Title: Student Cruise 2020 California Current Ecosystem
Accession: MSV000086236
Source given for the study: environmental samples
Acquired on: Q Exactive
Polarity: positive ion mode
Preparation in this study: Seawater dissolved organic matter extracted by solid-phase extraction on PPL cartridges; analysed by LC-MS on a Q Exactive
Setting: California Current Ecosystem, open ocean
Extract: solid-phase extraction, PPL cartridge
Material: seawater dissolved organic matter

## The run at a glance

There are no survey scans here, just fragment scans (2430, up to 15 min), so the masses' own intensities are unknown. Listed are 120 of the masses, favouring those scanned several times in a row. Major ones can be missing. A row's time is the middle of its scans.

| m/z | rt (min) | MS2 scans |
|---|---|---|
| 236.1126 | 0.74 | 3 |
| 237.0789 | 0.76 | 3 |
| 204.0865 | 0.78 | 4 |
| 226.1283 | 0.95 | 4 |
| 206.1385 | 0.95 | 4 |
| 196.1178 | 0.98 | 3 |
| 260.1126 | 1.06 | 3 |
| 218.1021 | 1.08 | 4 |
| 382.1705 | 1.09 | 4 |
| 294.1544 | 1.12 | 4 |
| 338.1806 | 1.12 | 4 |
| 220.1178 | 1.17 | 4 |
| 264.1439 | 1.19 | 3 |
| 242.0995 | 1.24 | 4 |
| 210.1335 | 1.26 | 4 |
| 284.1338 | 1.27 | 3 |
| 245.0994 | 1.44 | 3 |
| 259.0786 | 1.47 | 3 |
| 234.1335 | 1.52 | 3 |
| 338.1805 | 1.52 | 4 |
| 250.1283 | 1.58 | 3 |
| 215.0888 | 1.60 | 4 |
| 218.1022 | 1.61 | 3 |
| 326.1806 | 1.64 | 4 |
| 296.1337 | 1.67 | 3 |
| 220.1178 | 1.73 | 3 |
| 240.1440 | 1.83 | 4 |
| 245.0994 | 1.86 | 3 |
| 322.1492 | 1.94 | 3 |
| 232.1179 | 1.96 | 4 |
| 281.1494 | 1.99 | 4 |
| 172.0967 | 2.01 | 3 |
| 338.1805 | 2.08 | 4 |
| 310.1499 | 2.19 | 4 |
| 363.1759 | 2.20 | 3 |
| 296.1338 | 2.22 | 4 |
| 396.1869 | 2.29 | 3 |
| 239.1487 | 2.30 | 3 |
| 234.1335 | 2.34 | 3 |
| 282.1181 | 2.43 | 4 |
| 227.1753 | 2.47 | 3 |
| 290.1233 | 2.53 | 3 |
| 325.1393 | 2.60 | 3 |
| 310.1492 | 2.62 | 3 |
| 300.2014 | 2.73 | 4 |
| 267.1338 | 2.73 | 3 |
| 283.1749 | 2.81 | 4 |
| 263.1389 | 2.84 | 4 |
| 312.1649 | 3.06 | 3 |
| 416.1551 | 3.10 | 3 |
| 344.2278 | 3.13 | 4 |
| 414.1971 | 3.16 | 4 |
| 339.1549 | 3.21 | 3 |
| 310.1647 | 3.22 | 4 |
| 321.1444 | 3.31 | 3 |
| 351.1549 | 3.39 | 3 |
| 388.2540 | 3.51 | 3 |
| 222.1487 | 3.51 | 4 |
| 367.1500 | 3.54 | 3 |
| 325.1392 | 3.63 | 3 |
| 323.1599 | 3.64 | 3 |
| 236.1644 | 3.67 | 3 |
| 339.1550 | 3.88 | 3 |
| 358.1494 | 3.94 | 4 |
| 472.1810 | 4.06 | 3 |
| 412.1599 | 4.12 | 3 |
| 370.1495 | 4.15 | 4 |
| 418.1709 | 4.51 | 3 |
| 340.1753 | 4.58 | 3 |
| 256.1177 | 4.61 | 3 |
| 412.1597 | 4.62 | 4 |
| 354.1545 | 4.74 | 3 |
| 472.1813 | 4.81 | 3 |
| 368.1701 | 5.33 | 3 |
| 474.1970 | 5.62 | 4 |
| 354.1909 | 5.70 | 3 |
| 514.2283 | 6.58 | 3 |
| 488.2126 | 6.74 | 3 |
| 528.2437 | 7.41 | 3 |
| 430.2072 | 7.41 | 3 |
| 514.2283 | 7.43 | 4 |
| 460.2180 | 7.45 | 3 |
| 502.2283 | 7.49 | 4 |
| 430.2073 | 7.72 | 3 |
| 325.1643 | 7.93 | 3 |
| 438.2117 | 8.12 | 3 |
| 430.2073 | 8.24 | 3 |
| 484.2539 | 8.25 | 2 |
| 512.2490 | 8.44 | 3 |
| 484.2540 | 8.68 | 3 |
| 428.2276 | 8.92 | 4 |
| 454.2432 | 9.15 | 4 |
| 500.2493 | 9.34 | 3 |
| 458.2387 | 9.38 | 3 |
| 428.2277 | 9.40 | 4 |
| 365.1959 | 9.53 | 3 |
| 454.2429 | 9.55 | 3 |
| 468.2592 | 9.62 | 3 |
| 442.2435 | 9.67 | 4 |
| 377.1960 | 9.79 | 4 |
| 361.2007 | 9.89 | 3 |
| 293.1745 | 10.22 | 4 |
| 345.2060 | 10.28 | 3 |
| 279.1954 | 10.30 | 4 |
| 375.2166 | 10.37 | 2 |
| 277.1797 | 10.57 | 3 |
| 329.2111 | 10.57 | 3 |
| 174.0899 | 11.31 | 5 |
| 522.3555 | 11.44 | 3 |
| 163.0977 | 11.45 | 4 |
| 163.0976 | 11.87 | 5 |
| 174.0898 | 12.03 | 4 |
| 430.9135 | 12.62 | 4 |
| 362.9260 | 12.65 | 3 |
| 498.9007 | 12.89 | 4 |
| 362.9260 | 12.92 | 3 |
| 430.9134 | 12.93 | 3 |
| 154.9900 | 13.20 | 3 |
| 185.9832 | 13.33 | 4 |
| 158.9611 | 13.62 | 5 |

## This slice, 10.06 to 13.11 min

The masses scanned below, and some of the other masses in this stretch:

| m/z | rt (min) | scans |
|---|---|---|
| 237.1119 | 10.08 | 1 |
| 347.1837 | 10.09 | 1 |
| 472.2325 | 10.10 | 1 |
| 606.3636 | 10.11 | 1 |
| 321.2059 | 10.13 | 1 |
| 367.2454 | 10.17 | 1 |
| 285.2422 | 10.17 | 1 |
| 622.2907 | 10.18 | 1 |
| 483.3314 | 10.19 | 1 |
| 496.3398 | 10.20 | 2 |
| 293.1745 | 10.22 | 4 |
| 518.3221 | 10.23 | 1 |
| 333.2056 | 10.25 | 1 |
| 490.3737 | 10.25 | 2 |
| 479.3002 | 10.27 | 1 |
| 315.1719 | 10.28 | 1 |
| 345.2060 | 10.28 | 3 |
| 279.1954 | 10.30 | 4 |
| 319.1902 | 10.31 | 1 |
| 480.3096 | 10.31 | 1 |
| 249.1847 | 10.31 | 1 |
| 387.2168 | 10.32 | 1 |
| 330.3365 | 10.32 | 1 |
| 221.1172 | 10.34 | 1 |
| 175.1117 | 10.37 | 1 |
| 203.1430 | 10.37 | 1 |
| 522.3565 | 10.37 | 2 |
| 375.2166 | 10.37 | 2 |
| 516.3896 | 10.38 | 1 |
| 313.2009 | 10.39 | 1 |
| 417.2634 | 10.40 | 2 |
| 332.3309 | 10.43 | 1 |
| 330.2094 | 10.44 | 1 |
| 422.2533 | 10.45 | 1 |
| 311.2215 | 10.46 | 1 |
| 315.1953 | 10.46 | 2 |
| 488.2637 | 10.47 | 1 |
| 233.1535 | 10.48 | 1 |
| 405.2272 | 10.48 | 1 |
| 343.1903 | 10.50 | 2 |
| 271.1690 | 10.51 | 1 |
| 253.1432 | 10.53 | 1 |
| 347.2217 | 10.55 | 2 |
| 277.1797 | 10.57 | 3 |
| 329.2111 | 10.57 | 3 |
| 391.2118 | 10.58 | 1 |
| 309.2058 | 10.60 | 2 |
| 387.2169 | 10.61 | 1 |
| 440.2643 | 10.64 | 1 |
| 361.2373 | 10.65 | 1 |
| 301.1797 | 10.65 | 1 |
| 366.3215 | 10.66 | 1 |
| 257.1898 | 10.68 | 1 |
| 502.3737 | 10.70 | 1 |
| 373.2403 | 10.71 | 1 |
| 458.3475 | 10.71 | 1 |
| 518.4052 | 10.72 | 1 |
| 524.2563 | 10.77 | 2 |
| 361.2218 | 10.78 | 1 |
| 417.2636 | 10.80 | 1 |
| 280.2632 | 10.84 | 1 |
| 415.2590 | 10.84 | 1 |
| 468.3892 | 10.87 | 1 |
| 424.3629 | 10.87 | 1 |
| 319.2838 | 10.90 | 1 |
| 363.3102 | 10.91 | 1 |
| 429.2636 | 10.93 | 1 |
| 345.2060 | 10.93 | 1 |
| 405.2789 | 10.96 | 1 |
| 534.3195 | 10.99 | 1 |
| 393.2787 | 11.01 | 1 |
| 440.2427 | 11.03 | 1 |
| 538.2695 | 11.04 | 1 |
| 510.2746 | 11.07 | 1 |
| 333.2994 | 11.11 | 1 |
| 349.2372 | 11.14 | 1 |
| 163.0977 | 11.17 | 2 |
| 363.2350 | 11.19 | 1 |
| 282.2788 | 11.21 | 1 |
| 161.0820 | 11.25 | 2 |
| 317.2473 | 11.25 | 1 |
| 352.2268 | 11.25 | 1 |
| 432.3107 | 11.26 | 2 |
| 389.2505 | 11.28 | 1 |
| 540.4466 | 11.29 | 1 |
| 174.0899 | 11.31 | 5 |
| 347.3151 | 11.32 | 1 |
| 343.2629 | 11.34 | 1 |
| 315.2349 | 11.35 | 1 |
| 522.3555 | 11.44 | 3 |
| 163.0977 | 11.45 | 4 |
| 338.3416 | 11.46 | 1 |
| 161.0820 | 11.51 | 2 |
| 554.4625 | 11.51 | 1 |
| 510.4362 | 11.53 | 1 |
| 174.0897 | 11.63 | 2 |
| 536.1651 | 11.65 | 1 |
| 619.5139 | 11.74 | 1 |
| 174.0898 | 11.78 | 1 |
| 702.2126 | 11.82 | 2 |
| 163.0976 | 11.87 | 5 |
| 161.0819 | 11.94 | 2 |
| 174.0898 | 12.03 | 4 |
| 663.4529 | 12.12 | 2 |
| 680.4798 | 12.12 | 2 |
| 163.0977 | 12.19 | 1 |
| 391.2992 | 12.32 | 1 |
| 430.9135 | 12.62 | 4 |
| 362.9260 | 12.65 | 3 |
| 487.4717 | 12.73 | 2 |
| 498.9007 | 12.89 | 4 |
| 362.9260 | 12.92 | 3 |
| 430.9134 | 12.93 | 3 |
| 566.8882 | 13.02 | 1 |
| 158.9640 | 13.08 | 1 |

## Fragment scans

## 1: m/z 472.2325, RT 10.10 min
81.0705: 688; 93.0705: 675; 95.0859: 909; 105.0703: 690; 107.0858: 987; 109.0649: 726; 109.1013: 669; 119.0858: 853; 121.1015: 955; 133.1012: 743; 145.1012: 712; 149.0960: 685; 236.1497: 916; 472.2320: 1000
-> Tentative composition C26H34NO7+.
Annotated peaks:
  81.0705: C6H9+
  93.0705: C7H9+
  95.0859: C7H11+
  105.0703: C8H9+
  107.0858: C8H11+
  109.0649: C7H9O+
  109.1013: C8H13+
  119.0858: C9H11+
  121.1015: C9H13+
  133.1012: C10H13+
  145.1012: C11H13+
  149.0960: C10H13O+
  236.1497: C10H22NO5+
  472.2320: precursor

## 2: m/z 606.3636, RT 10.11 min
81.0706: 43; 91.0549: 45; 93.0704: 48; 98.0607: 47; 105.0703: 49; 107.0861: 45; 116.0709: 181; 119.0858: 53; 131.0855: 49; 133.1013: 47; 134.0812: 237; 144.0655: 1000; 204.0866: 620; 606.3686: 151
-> Ranked ion formulas (unconfirmed): C33H52NO9+, score 0.77. Assuming C33H52NO9+: assigned product ions: 204.0866 C8H14NO5+, 133.1013 C10H13+, 131.0855 C10H11+, 119.0858 C9H11+, 107.0861 C8H11+, 105.0703 C8H9+, 93.0704 C7H9+, 91.0549 C7H7+, 81.0706 C6H9+. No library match.

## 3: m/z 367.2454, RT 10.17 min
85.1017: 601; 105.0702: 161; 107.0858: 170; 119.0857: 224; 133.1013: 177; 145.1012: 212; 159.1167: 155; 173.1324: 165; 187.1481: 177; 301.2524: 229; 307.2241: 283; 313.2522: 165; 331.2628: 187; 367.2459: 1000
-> Composition C19H36NaO5+; not identified further. This ion alone may not settle the call.
Annotated peaks:
  85.1017: C6H13+
  105.0702: C8H9+
  107.0858: C8H11+
  119.0857: C9H11+
  133.1013: C10H13+
  145.1012: C11H13+
  159.1167: C12H15+
  173.1324: C13H17+
  187.1481: C14H19+
  307.2241: C17H32NaO3+ (C2H4O2 lost)
  367.2459: precursor

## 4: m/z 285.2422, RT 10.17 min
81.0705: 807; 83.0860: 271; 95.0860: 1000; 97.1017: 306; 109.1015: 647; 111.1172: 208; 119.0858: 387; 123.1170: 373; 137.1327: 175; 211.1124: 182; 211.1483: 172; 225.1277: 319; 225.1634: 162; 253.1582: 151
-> Composition C17H33O3+; not identified further.
Annotated peaks:
  81.0705: C6H9+
  83.0860: C6H11+
  95.0860: C7H11+ (C10H22O3 lost)
  97.1017: C7H13+ (C10H20O3 lost)
  109.1015: C8H13+ (C9H20O3 lost)
  111.1172: C8H15+ (C9H18O3 lost)
  119.0858: C9H11+
  123.1170: C9H15+ (C8H18O3 lost)
  137.1327: C10H17+ (C7H16O3 lost)

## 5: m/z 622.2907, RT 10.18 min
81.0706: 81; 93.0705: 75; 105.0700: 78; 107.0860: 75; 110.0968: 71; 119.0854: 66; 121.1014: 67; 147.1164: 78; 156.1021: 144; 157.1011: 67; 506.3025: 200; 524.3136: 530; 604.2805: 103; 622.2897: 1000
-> By mass alone: 157.1011 C12H13+, 156.1021 C8H14NO2+, 121.1014 C9H13+, 119.0854 C9H11+, 110.0968 C7H12N+, 107.0860 C8H11+, 105.0700 C8H9+, 93.0705 C7H9+, 81.0706 C6H9+. No formula scored well. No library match.

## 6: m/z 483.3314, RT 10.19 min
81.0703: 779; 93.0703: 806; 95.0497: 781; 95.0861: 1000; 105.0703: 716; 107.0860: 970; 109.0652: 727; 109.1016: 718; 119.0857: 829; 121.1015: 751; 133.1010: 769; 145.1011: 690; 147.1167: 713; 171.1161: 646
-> Likely formula C27H46O7 ([M+H]+, ion C27H47O7+).
Annotated peaks:
  81.0703: C6H9+
  93.0703: C7H9+
  95.0497: C6H7O+
  95.0861: C7H11+
  105.0703: C8H9+
  107.0860: C8H11+
  109.0652: C7H9O+
  109.1016: C8H13+
  119.0857: C9H11+
  121.1015: C9H13+
  133.1010: C10H13+
  145.1011: C11H13+
  147.1167: C11H15+

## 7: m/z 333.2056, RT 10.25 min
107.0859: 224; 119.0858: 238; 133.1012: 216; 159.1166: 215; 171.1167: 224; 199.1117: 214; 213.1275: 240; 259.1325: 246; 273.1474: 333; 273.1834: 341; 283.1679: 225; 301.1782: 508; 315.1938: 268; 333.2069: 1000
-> Composition C20H29O4+; not identified further.
Annotated peaks:
  107.0859: C8H11+
  119.0858: C9H11+
  133.1012: C10H13+
  159.1166: C12H15+ (C8H14O4 lost)
  171.1167: C13H15+ (C7H14O4 lost)
  199.1117: C14H15O+ (C6H14O3 lost)
  213.1275: C15H17O+ (C5H12O3 lost)
  333.2069: precursor

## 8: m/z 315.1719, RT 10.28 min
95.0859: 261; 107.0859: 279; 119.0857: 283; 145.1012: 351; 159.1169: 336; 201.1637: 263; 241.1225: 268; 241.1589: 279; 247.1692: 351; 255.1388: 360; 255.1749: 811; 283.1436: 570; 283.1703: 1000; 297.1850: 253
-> By mass alone: 159.1169 C12H15+, 145.1012 C11H13+, 119.0857 C9H11+, 107.0859 C8H11+, 95.0859 C7H11+. No formula scored well. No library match.

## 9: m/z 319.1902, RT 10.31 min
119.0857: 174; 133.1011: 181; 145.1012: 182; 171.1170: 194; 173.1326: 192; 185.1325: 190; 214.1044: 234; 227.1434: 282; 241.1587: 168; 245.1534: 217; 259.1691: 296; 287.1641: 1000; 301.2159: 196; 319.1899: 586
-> Composition C19H27O4+; not identified further.
Annotated peaks:
  119.0857: C9H11+
  133.1011: C10H13+ (C9H14O4 lost)
  145.1012: C11H13+ (C8H14O4 lost)
  171.1170: C13H15+ (C6H12O4 lost)
  173.1326: C13H17+ (C6H10O4 lost)
  185.1325: C14H17+ (C5H10O4 lost)
  227.1434: C16H19O+ (C3H8O3 lost)
  241.1587: C17H21O+ (C2H6O3 lost)
  245.1534: C16H21O2+ (C3H6O2 lost)
  259.1691: C17H23O2+ (C2H4O2 lost)
  287.1641: C18H23O3+ (CH4O lost)
  319.1899: precursor

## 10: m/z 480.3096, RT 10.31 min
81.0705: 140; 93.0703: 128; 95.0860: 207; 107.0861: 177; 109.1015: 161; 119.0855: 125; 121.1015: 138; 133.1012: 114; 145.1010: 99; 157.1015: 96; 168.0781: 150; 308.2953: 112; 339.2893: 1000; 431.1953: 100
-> Fragments are those of a lysophosphatidylethanolamine. Mass fits LPE 18:1, C23H46NO7P, as [M+H]+. Double-bond position and branching are not determined.
Annotated peaks:
  81.0705: C6H9+
  93.0703: C7H9+
  95.0860: C7H11+
  107.0861: C8H11+
  109.1015: C8H13+
  119.0855: C9H11+
  121.1015: C9H13+
  133.1012: C10H13+
  145.1010: C11H13+
  157.1015: C12H13+
  168.0781: C5H15NO3P+
  308.2953: C20H38NO+ (C3H9O6P lost)
  339.2893: C21H39O3+ (C2H8NO4P lost)

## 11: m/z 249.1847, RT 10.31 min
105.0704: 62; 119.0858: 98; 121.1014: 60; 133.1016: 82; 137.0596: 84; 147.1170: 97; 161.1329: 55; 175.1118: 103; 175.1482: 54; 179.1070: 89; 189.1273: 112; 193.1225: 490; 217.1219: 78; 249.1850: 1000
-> Composition C16H25O2+; not identified further.
Annotated peaks:
  105.0704: C8H9+ (C8H16O2 lost)
  119.0858: C9H11+ (C7H14O2 lost)
  121.1014: C9H13+ (C7H12O2 lost)
  133.1016: C10H13+ (C6H12O2 lost)
  137.0596: C8H9O2+ (C8H16 lost)
  147.1170: C11H15+ (C5H10O2 lost)
  161.1329: C12H17+ (C4H8O2 lost)
  175.1118: C12H15O+ (C4H10O lost)
  175.1482: C13H19+ (C3H6O2 lost)
  179.1070: C11H15O2+ (C5H10 lost)
  189.1273: C13H17O+ (C3H8O lost)
  193.1225: C12H17O2+ (C4H8 lost)
  249.1850: precursor

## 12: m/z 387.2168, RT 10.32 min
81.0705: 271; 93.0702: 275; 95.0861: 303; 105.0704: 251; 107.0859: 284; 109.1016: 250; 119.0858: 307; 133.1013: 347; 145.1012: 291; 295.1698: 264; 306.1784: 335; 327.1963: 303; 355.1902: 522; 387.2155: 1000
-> Composition C23H31O5+; not identified further.
Annotated peaks:
  81.0705: C6H9+
  93.0702: C7H9+
  95.0861: C7H11+
  105.0704: C8H9+
  107.0859: C8H11+
  109.1016: C8H13+
  119.0858: C9H11+
  133.1013: C10H13+
  145.1012: C11H13+
  295.1698: C20H23O2+ (C3H8O3 lost)
  327.1963: C21H27O3+ (C2H4O2 lost)
  355.1902: C22H27O4+ (CH4O lost)
  387.2155: precursor

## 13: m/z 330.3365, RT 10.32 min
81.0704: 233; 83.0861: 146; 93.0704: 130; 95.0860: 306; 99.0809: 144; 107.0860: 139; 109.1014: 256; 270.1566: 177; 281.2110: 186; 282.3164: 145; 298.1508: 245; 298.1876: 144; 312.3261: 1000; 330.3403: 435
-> Likely formula C20H43NO2 ([M+H]+, ion C20H44NO2+).
Annotated peaks:
  81.0704: C6H9+
  83.0861: C6H11+
  93.0704: C7H9+
  95.0860: C7H11+
  99.0809: C6H11O+
  107.0860: C8H11+
  109.1014: C8H13+
  282.3164: C19H40N+ (CH4O2 lost)
  312.3261: C20H42NO+ (H2O lost)
  330.3403: precursor

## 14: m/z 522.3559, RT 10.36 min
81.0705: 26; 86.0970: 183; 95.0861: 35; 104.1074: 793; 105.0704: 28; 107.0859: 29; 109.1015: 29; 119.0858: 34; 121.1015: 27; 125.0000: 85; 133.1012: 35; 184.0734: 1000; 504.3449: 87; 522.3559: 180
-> [M+H]+ of LPC 18:1, C26H52NO7P (rule-based lipid annotation). Double-bond position and branching are not determined.
Annotated peaks:
  86.0970: C5H12N+
  104.1074: C5H14NO+
  125.0000: C2H6O4P+
  184.0734: C5H15NO4P+
  504.3449: C26H51NO6P+ (H2O lost)
  522.3559: precursor

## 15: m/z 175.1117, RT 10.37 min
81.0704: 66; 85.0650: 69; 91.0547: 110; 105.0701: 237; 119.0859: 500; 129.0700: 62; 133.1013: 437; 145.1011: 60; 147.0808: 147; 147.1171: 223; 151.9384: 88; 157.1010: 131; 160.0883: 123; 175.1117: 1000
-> Composition C12H15O+; not identified further.
Annotated peaks:
  81.0704: C6H9+ (C6H6O lost)
  85.0650: C5H9O+ (C7H6 lost)
  91.0547: C7H7+ (C5H8O lost)
  105.0701: C8H9+ (C4H6O lost)
  119.0859: C9H11+ (C3H4O lost)
  129.0700: C10H9+ (C2H6O lost)
  133.1013: C10H13+ (C2H2O lost)
  145.1011: C11H13+ (CH2O lost)
  147.0808: C10H11O+ (C2H4 lost)
  147.1171: C11H15+ (CO lost)
  157.1010: C12H13+ (H2O lost)
  160.0883: C11H12O+•
  175.1117: precursor

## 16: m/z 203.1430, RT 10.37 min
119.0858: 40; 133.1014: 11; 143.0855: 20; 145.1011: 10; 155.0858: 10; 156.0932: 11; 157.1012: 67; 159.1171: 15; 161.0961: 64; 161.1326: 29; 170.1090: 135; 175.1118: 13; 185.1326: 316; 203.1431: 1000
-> Composition C14H19O+; not identified further.
Annotated peaks:
  119.0858: C9H11+ (C5H8O lost)
  143.0855: C11H11+ (C3H8O lost)
  157.1012: C12H13+ (C2H6O lost)
  159.1171: C12H15+ (C2H4O lost)
  161.0961: C11H13O+ (C3H6 lost)
  161.1326: C12H17+ (C2H2O lost)
  170.1090: C13H14+•
  175.1118: C12H15O+ (C2H4 lost)
  185.1326: C14H17+ (H2O lost)
  203.1431: precursor

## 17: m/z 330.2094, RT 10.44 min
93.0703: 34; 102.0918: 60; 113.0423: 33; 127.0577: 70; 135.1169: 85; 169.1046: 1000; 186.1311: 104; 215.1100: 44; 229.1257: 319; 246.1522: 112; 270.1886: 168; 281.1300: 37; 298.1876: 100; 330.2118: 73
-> Likely formula C17H31NO3S ([M+H]+, ion C17H32NO3S+). Class: Carboxylic acids and derivatives.
Annotated peaks:
  102.0918: C5H12NO+
  127.0577: C7H11S+
  135.1169: C10H15+ (C7H17NO3S lost)
  169.1046: C10H17S+ (C7H15NO3 lost)
  186.1311: C10H20NS+ (C7H12O3 lost)
  215.1100: C11H19O2S+ (C6H13NO lost)
  229.1257: C12H21O2S+ (C5H11NO lost)
  246.1522: C12H24NO2S+ (C5H8O lost)
  270.1886: C15H28NOS+ (C2H4O2 lost)
  330.2118: precursor

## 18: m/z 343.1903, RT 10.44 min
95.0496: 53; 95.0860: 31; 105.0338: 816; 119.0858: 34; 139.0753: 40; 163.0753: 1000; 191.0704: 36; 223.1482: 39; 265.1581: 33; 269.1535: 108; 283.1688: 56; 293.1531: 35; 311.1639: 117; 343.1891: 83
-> Composition C21H27O4+; not identified further.
Annotated peaks:
  95.0496: C6H7O+
  105.0338: C7H5O+
  163.0753: C10H11O2+ (C11H16O2 lost)
  269.1535: C18H21O2+ (C3H6O2 lost)
  311.1639: C20H23O3+ (CH4O lost)
  343.1891: precursor

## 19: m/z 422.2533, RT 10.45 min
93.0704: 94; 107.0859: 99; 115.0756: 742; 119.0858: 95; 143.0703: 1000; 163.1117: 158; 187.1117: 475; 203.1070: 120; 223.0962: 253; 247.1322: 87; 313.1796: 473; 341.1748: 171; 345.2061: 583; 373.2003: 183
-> Likely formula C23H32O6 ([M+NH4]+, ion C23H36NO6+).
Annotated peaks:
  93.0704: C7H9+
  107.0859: C8H11+
  115.0756: C6H11O2+
  119.0858: C9H11+
  143.0703: C7H11O3+
  163.1117: C11H15O+
  187.1117: C13H15O+
  203.1070: C13H15O2+
  223.0962: C12H15O4+ (C11H21NO2 lost)
  313.1796: C20H25O3+
  341.1748: C21H25O4+
  345.2061: C21H29O4+ (C2H7NO2 lost)

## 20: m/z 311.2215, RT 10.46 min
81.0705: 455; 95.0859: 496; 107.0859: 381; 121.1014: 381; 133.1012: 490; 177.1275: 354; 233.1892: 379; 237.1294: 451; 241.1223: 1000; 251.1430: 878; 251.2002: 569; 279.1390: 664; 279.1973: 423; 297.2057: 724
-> Composition C18H31O4+; not identified further.
Annotated peaks:
  81.0705: C6H9+
  95.0859: C7H11+
  107.0859: C8H11+
  121.1014: C9H13+ (C9H18O4 lost)
  133.1012: C10H13+ (C8H18O4 lost)
  177.1275: C12H17O+ (C6H14O3 lost)
  279.1973: C17H27O3+ (CH4O lost)
  297.2057: C17H29O4+ (CH2 lost)

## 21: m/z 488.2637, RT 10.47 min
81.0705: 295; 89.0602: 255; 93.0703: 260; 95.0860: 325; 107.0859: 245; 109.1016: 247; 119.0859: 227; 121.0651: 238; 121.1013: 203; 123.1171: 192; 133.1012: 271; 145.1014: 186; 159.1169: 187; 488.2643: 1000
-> Tentative composition C25H39NNaO7+. This ion alone may not settle the call.
Annotated peaks:
  81.0705: C6H9+
  93.0703: C7H9+
  95.0860: C7H11+
  107.0859: C8H11+
  109.1016: C8H13+
  119.0859: C9H11+
  121.0651: C8H9O+
  121.1013: C9H13+
  123.1171: C9H15+
  133.1012: C10H13+
  145.1014: C11H13+
  159.1169: C12H15+
  488.2643: precursor

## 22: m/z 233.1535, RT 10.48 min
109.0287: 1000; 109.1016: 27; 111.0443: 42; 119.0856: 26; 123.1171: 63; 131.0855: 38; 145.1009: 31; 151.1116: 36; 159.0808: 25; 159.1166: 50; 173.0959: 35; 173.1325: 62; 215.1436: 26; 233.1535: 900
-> Composition C15H21O2+; not identified further.
Annotated peaks:
  109.0287: C6H5O2+ (C9H16 lost)
  111.0443: C6H7O2+ (C9H14 lost)
  123.1171: C9H15+ (C6H6O2 lost)
  159.1166: C12H15+ (C3H6O2 lost)
  173.1325: C13H17+ (C2H4O2 lost)
  233.1535: precursor

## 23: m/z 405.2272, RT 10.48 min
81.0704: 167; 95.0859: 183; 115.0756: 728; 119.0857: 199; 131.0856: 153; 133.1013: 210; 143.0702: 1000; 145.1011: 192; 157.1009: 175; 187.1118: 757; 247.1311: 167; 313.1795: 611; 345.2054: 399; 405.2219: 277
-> Elutes with scan 19, and together they fit one molecule, C23H32O6, as [M+NH4]+ there and [M+H]+ here. The ion is then C23H33O6+.
Annotated peaks:
  81.0704: C6H9+
  95.0859: C7H11+
  115.0756: C6H11O2+
  119.0857: C9H11+
  131.0856: C10H11+
  133.1013: C10H13+
  143.0702: C7H11O3+
  145.1011: C11H13+
  157.1009: C12H13+
  187.1118: C13H15O+
  313.1795: C20H25O3+ (C3H8O3 lost)

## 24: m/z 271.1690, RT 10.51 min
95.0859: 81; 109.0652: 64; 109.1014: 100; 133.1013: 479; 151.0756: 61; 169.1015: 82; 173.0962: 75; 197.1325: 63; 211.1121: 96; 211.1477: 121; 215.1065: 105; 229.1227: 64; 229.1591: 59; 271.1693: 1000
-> Composition C18H23O2+; not identified further.
Annotated peaks:
  95.0859: C7H11+ (C11H12O2 lost)
  109.0652: C7H9O+ (C11H14O lost)
  109.1014: C8H13+ (C10H10O2 lost)
  133.1013: C10H13+ (C8H10O2 lost)
  151.0756: C9H11O2+ (C9H12 lost)
  169.1015: C13H13+ (C5H10O2 lost)
  173.0962: C12H13O+ (C6H10O lost)
  197.1325: C15H17+ (C3H6O2 lost)
  211.1121: C15H15O+ (C3H8O lost)
  215.1065: C14H15O2+ (C4H8 lost)
  229.1227: C15H17O2+ (C3H6 lost)
  229.1591: C16H21O+ (C2H2O lost)
  271.1693: precursor

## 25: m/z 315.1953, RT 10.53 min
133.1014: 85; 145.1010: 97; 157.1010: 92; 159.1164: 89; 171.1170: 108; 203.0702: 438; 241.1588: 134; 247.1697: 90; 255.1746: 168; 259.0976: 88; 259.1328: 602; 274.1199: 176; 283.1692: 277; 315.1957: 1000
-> Composition C20H27O3+; not identified further.
Annotated peaks:
  133.1014: C10H13+ (C10H14O3 lost)
  145.1010: C11H13+ (C9H14O3 lost)
  157.1010: C12H13+ (C8H14O3 lost)
  159.1164: C12H15+ (C8H12O3 lost)
  171.1170: C13H15+ (C7H12O3 lost)
  203.0702: C12H11O3+ (C8H16 lost)
  241.1588: C17H21O+ (C3H6O2 lost)
  247.1697: C16H23O2+ (C4H4O lost)
  255.1746: C18H23O+ (C2H4O2 lost)
  259.1328: C16H19O3+ (C4H8 lost)
  283.1692: C19H23O2+ (CH4O lost)
  315.1957: precursor

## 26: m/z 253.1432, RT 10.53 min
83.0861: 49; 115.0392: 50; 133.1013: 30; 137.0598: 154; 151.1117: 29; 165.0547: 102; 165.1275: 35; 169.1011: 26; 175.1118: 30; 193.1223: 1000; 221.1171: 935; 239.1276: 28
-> Likely formula C14H20O4 ([M+H]+, ion C14H21O4+).
Possible structures for C14H20O4 [M+H]+ (probability):
  COC(=O)CCC(=O)C1=C(C)C(=O)CCC1(C)C (in silico) 9%
  COC(=O)C1(C)CC2C(=O)CC1(C)C(=O)C2(C)C 7%
  something else 84%
Annotated peaks:
  83.0861: C6H11+ (C8H10O4 lost)
  115.0392: C5H7O3+ (C9H14O lost)
  137.0598: C8H9O2+ (C6H12O2 lost)
  165.0547: C9H9O3+ (C5H12O lost)
  193.1223: C12H17O2+ (C2H4O2 lost)
  221.1171: C13H17O3+ (CH4O lost)

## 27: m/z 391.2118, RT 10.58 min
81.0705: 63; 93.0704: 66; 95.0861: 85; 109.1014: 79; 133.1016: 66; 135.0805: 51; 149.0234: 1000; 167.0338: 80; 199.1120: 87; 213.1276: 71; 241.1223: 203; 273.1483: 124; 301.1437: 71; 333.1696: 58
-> Likely formula C22H30O6 ([M+H]+, ion C22H31O6+).
Annotated peaks:
  81.0705: C6H9+
  93.0704: C7H9+
  95.0861: C7H11+
  109.1014: C8H13+
  133.1016: C10H13+
  135.0805: C9H11O+
  149.0234: C8H5O3+
  167.0338: C8H7O4+
  199.1120: C14H15O+ (C8H16O5 lost)
  213.1276: C15H17O+ (C7H14O5 lost)
  241.1223: C16H17O2+ (C6H14O4 lost)
  273.1483: C17H21O3+ (C5H10O3 lost)
  301.1437: C18H21O4+ (C4H10O2 lost)
  333.1696: C19H25O5+ (C3H6O lost)

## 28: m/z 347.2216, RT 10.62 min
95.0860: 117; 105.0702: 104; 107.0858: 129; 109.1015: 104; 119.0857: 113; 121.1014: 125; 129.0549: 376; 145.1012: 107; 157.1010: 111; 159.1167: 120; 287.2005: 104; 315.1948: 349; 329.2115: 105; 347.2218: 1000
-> Likely formula C21H30O4 ([M+H]+, ion C21H31O4+).
Annotated peaks:
  95.0860: C7H11+
  105.0702: C8H9+
  107.0858: C8H11+
  109.1015: C8H13+
  119.0857: C9H11+
  121.1014: C9H13+
  129.0549: C6H9O3+
  145.1012: C11H13+
  157.1010: C12H13+ (C9H18O4 lost)
  159.1167: C12H15+ (C9H16O4 lost)
  287.2005: C19H27O2+ (C2H4O2 lost)
  329.2115: C21H29O3+ (H2O lost)
  347.2218: precursor

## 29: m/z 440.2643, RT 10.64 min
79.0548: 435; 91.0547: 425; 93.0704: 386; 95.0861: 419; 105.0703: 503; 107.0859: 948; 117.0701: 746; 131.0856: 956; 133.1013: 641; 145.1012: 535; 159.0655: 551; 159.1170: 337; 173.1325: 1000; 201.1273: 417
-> Likely formula C23H34O7 ([M+NH4]+, ion C23H38NO7+).
Annotated peaks:
  79.0548: C6H7+
  91.0547: C7H7+
  93.0704: C7H9+
  95.0861: C7H11+
  105.0703: C8H9+
  107.0859: C8H11+
  117.0701: C9H9+
  131.0856: C10H11+
  133.1013: C10H13+
  145.1012: C11H13+
  159.0655: C7H11O4+
  159.1170: C12H15+
  173.1325: C13H17+
  201.1273: C14H17O+

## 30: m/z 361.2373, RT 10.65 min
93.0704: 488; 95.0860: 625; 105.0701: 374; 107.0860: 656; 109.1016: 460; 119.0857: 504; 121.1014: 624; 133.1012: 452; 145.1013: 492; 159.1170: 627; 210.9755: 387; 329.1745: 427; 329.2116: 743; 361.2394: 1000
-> Composition C22H33O4+; not identified further.
Possible structures (probability):
  COC(=O)C1=CC2(OC)OC1CC1C3=C(C(C)C)CCC3(C)CCC12C as [M+H]+ 7%
  COC1=CC(C)C2CC3OC(OC)CC4C(C)C(O)CC(C2(C)C1=O)C34C as [M+H-H2O]+ 3%
  something else 90%
Annotated peaks:
  93.0704: C7H9+
  95.0860: C7H11+
  105.0701: C8H9+
  107.0860: C8H11+
  109.1016: C8H13+
  119.0857: C9H11+
  121.1014: C9H13+
  133.1012: C10H13+
  145.1013: C11H13+
  159.1170: C12H15+
  329.2116: C21H29O3+ (CH4O lost)
  361.2394: precursor

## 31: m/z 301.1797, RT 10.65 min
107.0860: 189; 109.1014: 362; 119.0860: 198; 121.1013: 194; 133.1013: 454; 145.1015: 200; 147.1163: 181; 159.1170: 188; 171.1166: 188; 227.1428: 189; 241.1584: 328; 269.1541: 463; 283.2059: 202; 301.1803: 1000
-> Composition C19H25O3+; not identified further.
Annotated peaks:
  107.0860: C8H11+ (C11H14O3 lost)
  109.1014: C8H13+ (C11H12O3 lost)
  119.0860: C9H11+ (C10H14O3 lost)
  121.1013: C9H13+ (C10H12O3 lost)
  133.1013: C10H13+ (C9H12O3 lost)
  145.1015: C11H13+ (C8H12O3 lost)
  147.1163: C11H15+ (C8H10O3 lost)
  159.1170: C12H15+ (C7H10O3 lost)
  171.1166: C13H15+ (C6H10O3 lost)
  227.1428: C16H19O+ (C3H6O2 lost)
  241.1584: C17H21O+ (C2H4O2 lost)
  269.1541: C18H21O2+ (CH4O lost)
  301.1803: precursor

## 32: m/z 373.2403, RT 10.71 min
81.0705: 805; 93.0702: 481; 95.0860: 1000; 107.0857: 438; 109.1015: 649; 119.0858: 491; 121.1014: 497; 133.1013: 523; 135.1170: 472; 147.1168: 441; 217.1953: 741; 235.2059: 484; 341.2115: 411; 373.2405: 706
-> Ranked ion formulas (unconfirmed): C20H37O4S+, score 0.62; C23H34ClN2+, score 0.12. If right, neutral C20H36O4S, [M+H]+. Assuming C20H37O4S+: assigned product ions: 235.2059 C16H27O+, 217.1953 C16H25+, 147.1168 C11H15+, 135.1170 C10H15+, 133.1013 C10H13+, 121.1014 C9H13+, 119.0858 C9H11+, 109.1015 C8H13+, 107.0857 C8H11+, 95.0860 C7H11+, 93.0702 C7H9+, 81.0705 C6H9+. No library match.

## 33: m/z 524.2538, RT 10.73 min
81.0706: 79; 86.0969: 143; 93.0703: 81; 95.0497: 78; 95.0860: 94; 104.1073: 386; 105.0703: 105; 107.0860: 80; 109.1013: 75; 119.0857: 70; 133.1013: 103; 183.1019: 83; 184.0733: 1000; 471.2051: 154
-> By mass alone: 133.1013 C10H13+, 119.0857 C9H11+, 109.1013 C8H13+, 107.0860 C8H11+, 105.0703 C8H9+, 104.1073 C5H14NO+, 95.0860 C7H11+, 95.0497 C6H7O+, 93.0703 C7H9+, 86.0969 C5H12N+, 81.0706 C6H9+. Ranked ion formulas (unconfirmed): C32H34N3O4+, score 0.36. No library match.

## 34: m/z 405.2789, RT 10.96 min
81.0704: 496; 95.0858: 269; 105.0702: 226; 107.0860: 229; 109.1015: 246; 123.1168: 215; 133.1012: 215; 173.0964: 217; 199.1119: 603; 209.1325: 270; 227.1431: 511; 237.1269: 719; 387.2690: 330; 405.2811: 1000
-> Mass differences fit H2O to 387.2690. By mass alone: 133.1012 C10H13+, 123.1168 C9H15+, 109.1015 C8H13+, 107.0860 C8H11+, 105.0702 C8H9+, 95.0858 C7H11+, 81.0704 C6H9+. No formula scored well. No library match.

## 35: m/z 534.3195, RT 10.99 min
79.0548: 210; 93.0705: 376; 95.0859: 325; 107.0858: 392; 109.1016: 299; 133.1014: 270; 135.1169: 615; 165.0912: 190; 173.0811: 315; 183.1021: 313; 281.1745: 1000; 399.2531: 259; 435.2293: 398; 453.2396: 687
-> By mass alone: 135.1169 C10H15+, 133.1014 C10H13+, 109.1016 C8H13+, 107.0858 C8H11+, 95.0859 C7H11+, 93.0705 C7H9+, 79.0548 C6H7+. No formula scored well. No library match.

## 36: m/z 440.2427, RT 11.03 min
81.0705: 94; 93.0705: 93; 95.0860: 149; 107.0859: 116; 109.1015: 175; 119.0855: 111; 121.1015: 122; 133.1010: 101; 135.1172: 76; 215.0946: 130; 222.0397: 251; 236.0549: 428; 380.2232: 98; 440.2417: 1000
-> Mass differences fit C2H4O2 to 380.2232. By mass alone: 135.1172 C10H15+, 133.1010 C10H13+, 121.1015 C9H13+, 119.0855 C9H11+, 109.1015 C8H13+, 107.0859 C8H11+, 95.0860 C7H11+, 93.0705 C7H9+, 81.0705 C6H9+. No formula scored well. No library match.

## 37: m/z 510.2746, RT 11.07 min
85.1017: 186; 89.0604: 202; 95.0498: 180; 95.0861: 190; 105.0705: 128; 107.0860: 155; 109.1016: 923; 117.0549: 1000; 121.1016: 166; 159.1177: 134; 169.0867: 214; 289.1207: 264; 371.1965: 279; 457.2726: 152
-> By mass alone: 169.0867 C9H13O3+, 159.1177 C12H15+, 121.1016 C9H13+, 117.0549 C5H9O3+, 109.1016 C8H13+, 107.0860 C8H11+, 105.0705 C8H9+, 95.0861 C7H11+, 95.0498 C6H7O+, 89.0604 C4H9O2+, 85.1017 C6H13+. No formula scored well. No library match.

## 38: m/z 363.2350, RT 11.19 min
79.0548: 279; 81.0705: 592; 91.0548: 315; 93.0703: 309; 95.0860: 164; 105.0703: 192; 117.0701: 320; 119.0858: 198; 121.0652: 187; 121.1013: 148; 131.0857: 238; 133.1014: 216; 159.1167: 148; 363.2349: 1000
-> Ranked ion formulas (unconfirmed): C22H35O2S+, score 0.87. Assuming C22H35O2S+: fragment formulas: 159.1167 C12H15+, 133.1014 C10H13+, 131.0857 C10H11+, 121.1013 C9H13+, 121.0652 C8H9O+, 119.0858 C9H11+, 117.0701 C9H9+, 105.0703 C8H9+, 95.0860 C7H11+, 93.0703 C7H9+, 91.0548 C7H7+, 81.0705 C6H9+, 79.0548 C6H7+. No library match.

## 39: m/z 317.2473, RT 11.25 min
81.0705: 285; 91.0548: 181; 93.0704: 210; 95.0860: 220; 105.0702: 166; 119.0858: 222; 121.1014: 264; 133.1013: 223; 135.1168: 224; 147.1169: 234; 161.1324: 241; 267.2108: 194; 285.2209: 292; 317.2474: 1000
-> Composition C21H33O2+; not identified further.
Annotated peaks:
  81.0705: C6H9+
  91.0548: C7H7+
  93.0704: C7H9+
  95.0860: C7H11+
  105.0702: C8H9+
  119.0858: C9H11+ (C12H22O2 lost)
  121.1014: C9H13+ (C12H20O2 lost)
  133.1013: C10H13+ (C11H20O2 lost)
  135.1168: C10H15+ (C11H18O2 lost)
  147.1169: C11H15+ (C10H18O2 lost)
  161.1324: C12H17+ (C9H16O2 lost)
  267.2108: C20H27+
  317.2474: precursor

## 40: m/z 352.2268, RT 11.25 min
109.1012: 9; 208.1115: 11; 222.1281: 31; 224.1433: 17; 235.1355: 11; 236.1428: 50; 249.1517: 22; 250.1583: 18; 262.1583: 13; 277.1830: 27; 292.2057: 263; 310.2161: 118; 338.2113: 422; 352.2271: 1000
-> Likely formula C23H29NO2 ([M+H]+, ion C23H30NO2+).
Annotated peaks:
  222.1281: C16H16N+ (C7H14O2 lost)
  292.2057: C21H26N+ (C2H4O2 lost)
  338.2113: C22H28NO2+ (CH2 lost)
  352.2271: precursor

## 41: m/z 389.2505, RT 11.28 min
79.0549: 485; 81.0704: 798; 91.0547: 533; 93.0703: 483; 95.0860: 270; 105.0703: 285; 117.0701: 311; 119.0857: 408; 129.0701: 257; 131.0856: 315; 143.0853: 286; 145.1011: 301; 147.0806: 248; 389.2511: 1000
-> By mass alone: 145.1011 C11H13+, 143.0853 C11H11+, 131.0856 C10H11+, 129.0701 C10H9+, 119.0857 C9H11+, 117.0701 C9H9+, 105.0703 C8H9+, 95.0860 C7H11+, 93.0703 C7H9+, 91.0547 C7H7+, 81.0704 C6H9+, 79.0549 C6H7+. Ranked ion formulas (unconfirmed): C18H38NaO7+, score 0.21; C24H37O2S+, score 0.13. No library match.

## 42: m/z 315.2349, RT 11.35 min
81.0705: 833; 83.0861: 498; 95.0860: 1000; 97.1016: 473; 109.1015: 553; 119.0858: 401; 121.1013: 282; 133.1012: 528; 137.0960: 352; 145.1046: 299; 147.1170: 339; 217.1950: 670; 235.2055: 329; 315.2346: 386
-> Ranked ion formulas (unconfirmed): C18H35O2S+, score 0.89. Assuming C18H35O2S+: assigned ions: 235.2055 C16H27O+, 217.1950 C16H25+, 147.1170 C11H15+, 145.1046 C8H17S+, 137.0960 C9H13O+, 133.1012 C10H13+, 121.1013 C9H13+, 119.0858 C9H11+, 109.1015 C8H13+, 97.1016 C7H13+, 95.0860 C7H11+, 83.0861 C6H11+, 81.0705 C6H9+. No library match.

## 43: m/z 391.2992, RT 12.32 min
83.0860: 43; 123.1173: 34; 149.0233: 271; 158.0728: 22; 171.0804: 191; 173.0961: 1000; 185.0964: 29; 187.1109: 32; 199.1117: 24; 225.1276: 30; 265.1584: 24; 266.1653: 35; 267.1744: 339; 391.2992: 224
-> Tentative composition C28H39O+. This spectrum alone may not be enough to confirm it.
Annotated peaks:
  83.0860: C6H11+
  171.0804: C12H11O+
  173.0961: C12H13O+
  267.1744: C19H23O+ (C9H16 lost)
  391.2992: precursor

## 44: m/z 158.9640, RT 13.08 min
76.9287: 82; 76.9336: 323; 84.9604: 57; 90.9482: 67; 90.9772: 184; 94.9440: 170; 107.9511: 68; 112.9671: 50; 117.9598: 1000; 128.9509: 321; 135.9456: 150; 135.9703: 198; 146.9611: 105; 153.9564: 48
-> Reads as salt cluster ion.

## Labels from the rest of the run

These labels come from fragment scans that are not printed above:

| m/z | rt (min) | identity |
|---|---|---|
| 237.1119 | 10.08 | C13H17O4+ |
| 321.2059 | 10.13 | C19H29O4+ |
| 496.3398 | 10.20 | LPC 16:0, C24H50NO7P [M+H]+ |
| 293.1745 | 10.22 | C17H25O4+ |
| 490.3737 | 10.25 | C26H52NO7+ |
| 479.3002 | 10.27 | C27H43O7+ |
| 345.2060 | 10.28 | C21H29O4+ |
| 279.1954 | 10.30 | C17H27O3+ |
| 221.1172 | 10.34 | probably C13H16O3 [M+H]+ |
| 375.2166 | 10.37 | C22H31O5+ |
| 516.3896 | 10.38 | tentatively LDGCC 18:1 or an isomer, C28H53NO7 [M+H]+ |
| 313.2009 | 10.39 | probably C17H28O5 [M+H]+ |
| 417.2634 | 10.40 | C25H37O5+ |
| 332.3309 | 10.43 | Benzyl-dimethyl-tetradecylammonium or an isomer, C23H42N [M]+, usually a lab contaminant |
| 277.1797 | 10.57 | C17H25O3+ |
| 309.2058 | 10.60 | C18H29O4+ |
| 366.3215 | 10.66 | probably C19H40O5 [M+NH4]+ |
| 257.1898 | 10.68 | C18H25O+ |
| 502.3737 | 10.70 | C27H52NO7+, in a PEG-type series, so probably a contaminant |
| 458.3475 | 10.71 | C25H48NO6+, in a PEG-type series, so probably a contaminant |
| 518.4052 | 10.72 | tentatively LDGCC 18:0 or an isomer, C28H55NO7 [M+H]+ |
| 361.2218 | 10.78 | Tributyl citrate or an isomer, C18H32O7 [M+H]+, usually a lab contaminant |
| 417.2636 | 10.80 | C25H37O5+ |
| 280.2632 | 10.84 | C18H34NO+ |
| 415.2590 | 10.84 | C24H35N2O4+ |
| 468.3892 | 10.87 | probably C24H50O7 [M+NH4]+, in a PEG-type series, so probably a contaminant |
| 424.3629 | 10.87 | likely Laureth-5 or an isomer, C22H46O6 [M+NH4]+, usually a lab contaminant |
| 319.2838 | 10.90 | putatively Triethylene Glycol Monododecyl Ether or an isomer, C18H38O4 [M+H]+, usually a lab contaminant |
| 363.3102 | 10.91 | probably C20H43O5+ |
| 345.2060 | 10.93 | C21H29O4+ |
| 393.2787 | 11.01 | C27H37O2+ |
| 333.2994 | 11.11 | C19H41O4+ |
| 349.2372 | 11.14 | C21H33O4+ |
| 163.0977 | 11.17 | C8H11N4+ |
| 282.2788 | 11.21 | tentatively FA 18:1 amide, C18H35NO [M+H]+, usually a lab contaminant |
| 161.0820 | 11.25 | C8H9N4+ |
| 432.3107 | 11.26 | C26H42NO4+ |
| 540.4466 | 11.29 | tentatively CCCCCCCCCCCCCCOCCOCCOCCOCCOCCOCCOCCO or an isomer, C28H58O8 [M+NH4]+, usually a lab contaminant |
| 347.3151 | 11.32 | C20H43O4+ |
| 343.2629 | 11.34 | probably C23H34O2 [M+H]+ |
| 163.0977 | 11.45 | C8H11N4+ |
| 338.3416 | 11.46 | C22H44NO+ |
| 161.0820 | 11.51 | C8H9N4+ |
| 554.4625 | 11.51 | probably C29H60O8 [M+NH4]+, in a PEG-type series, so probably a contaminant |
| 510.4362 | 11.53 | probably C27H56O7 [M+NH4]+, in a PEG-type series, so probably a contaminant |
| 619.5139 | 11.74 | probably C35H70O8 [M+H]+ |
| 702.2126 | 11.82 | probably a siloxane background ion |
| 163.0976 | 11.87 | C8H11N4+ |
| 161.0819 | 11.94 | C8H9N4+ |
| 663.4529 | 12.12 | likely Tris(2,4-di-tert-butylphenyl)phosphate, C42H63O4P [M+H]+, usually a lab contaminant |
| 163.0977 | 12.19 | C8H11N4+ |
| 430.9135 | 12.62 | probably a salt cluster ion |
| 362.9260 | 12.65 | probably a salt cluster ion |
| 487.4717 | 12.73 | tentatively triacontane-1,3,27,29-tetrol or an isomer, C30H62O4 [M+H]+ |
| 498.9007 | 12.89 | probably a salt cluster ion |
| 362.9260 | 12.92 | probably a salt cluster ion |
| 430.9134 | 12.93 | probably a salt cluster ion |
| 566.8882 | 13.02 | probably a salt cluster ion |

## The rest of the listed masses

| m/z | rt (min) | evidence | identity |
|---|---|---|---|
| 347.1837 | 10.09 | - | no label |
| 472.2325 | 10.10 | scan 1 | tentatively C26H34NO7+ |
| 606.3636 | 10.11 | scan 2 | no label |
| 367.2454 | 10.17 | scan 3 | probably C19H36NaO5+ |
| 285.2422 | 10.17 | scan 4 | C17H33O3+ |
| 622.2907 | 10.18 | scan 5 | no label |
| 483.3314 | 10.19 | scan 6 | probably C27H46O7 [M+H]+ |
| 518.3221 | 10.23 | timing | probably [M+Na]+ of the molecule that gives 496.3398 (LPC 16:0) |
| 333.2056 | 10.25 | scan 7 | C20H29O4+ |
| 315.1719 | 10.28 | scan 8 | no label |
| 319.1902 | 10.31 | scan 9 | C19H27O4+ |
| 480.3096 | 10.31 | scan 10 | LPE 18:1, C23H46NO7P [M+H]+ |
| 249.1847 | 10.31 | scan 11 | C16H25O2+ |
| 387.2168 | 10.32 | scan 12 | C23H31O5+ |
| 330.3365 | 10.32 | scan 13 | probably C20H43NO2 [M+H]+ |
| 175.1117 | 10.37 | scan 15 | C12H15O+ |
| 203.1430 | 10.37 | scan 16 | C14H19O+ |
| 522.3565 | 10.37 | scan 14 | LPC 18:1, C26H52NO7P [M+H]+ |
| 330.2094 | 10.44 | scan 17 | probably C17H31NO3S [M+H]+ |
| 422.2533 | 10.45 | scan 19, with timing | probably [M+NH4]+ of the molecule that gives 405.2272 (C23H32O6) |
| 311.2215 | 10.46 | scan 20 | C18H31O4+ |
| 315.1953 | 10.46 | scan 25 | C20H27O3+ |
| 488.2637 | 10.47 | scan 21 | tentatively C25H39NNaO7+ |
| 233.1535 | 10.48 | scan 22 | C15H21O2+ |
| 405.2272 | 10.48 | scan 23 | probably C23H32O6 [M+H]+ |
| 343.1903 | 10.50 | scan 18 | C21H27O4+ |
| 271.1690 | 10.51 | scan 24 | C18H23O2+ |
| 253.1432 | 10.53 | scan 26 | probably C14H20O4 [M+H]+ |
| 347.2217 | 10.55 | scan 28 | probably C21H30O4 [M+H]+ |
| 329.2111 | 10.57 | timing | probably [M+H-H2O]+ of the molecule that gives 347.2217 (C21H30O4) |
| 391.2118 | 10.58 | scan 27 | probably C22H30O6 [M+H]+ |
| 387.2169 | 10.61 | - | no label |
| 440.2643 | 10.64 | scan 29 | probably C23H34O7 [M+NH4]+ |
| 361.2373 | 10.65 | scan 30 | C22H33O4+ |
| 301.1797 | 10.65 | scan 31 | C19H25O3+ |
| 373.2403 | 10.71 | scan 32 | no label |
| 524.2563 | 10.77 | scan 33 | no label |
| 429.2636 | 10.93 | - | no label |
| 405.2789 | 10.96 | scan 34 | no label |
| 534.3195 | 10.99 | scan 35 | no label |
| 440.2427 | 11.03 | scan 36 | no label |
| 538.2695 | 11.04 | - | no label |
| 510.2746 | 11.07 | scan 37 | no label |
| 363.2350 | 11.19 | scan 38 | no label |
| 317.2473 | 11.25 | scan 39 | C21H33O2+ |
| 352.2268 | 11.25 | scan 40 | probably C23H29NO2 [M+H]+ |
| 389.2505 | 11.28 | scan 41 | no label |
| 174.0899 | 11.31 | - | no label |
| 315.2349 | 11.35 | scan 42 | no label |
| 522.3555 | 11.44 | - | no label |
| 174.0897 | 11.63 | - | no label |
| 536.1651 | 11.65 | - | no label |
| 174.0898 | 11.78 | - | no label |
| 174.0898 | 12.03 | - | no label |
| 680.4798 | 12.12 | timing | probably [M+NH4]+ of the molecule that gives 663.4529 (likely Tris(2,4-di-tert-butylphenyl)phosphate), usually a lab contaminant |
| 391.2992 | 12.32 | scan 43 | tentatively C28H39O+ |
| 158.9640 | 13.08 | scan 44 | probably a salt cluster ion |

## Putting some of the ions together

- At 10.20 min, 2 masses probably come from one molecule, LPC 16:0 (C24H50NO7P): 496.3398 [M+H]+ and 518.3221 [M+Na]+.
- At 10.48 min, 2 masses probably come from one molecule, C23H32O6: 405.2272 [M+H]+ and 422.2533 [M+NH4]+.
- At 10.55 min, 2 masses probably come from one molecule, C21H30O4: 347.2217 [M+H]+ and 329.2111 [M+H-H2O]+.
- At 12.12 min, 2 masses probably come from one molecule, likely Tris(2,4-di-tert-butylphenyl)phosphate (C42H63O4P), usually a lab contaminant: 663.4529 [M+H]+ and 680.4798 [M+NH4]+.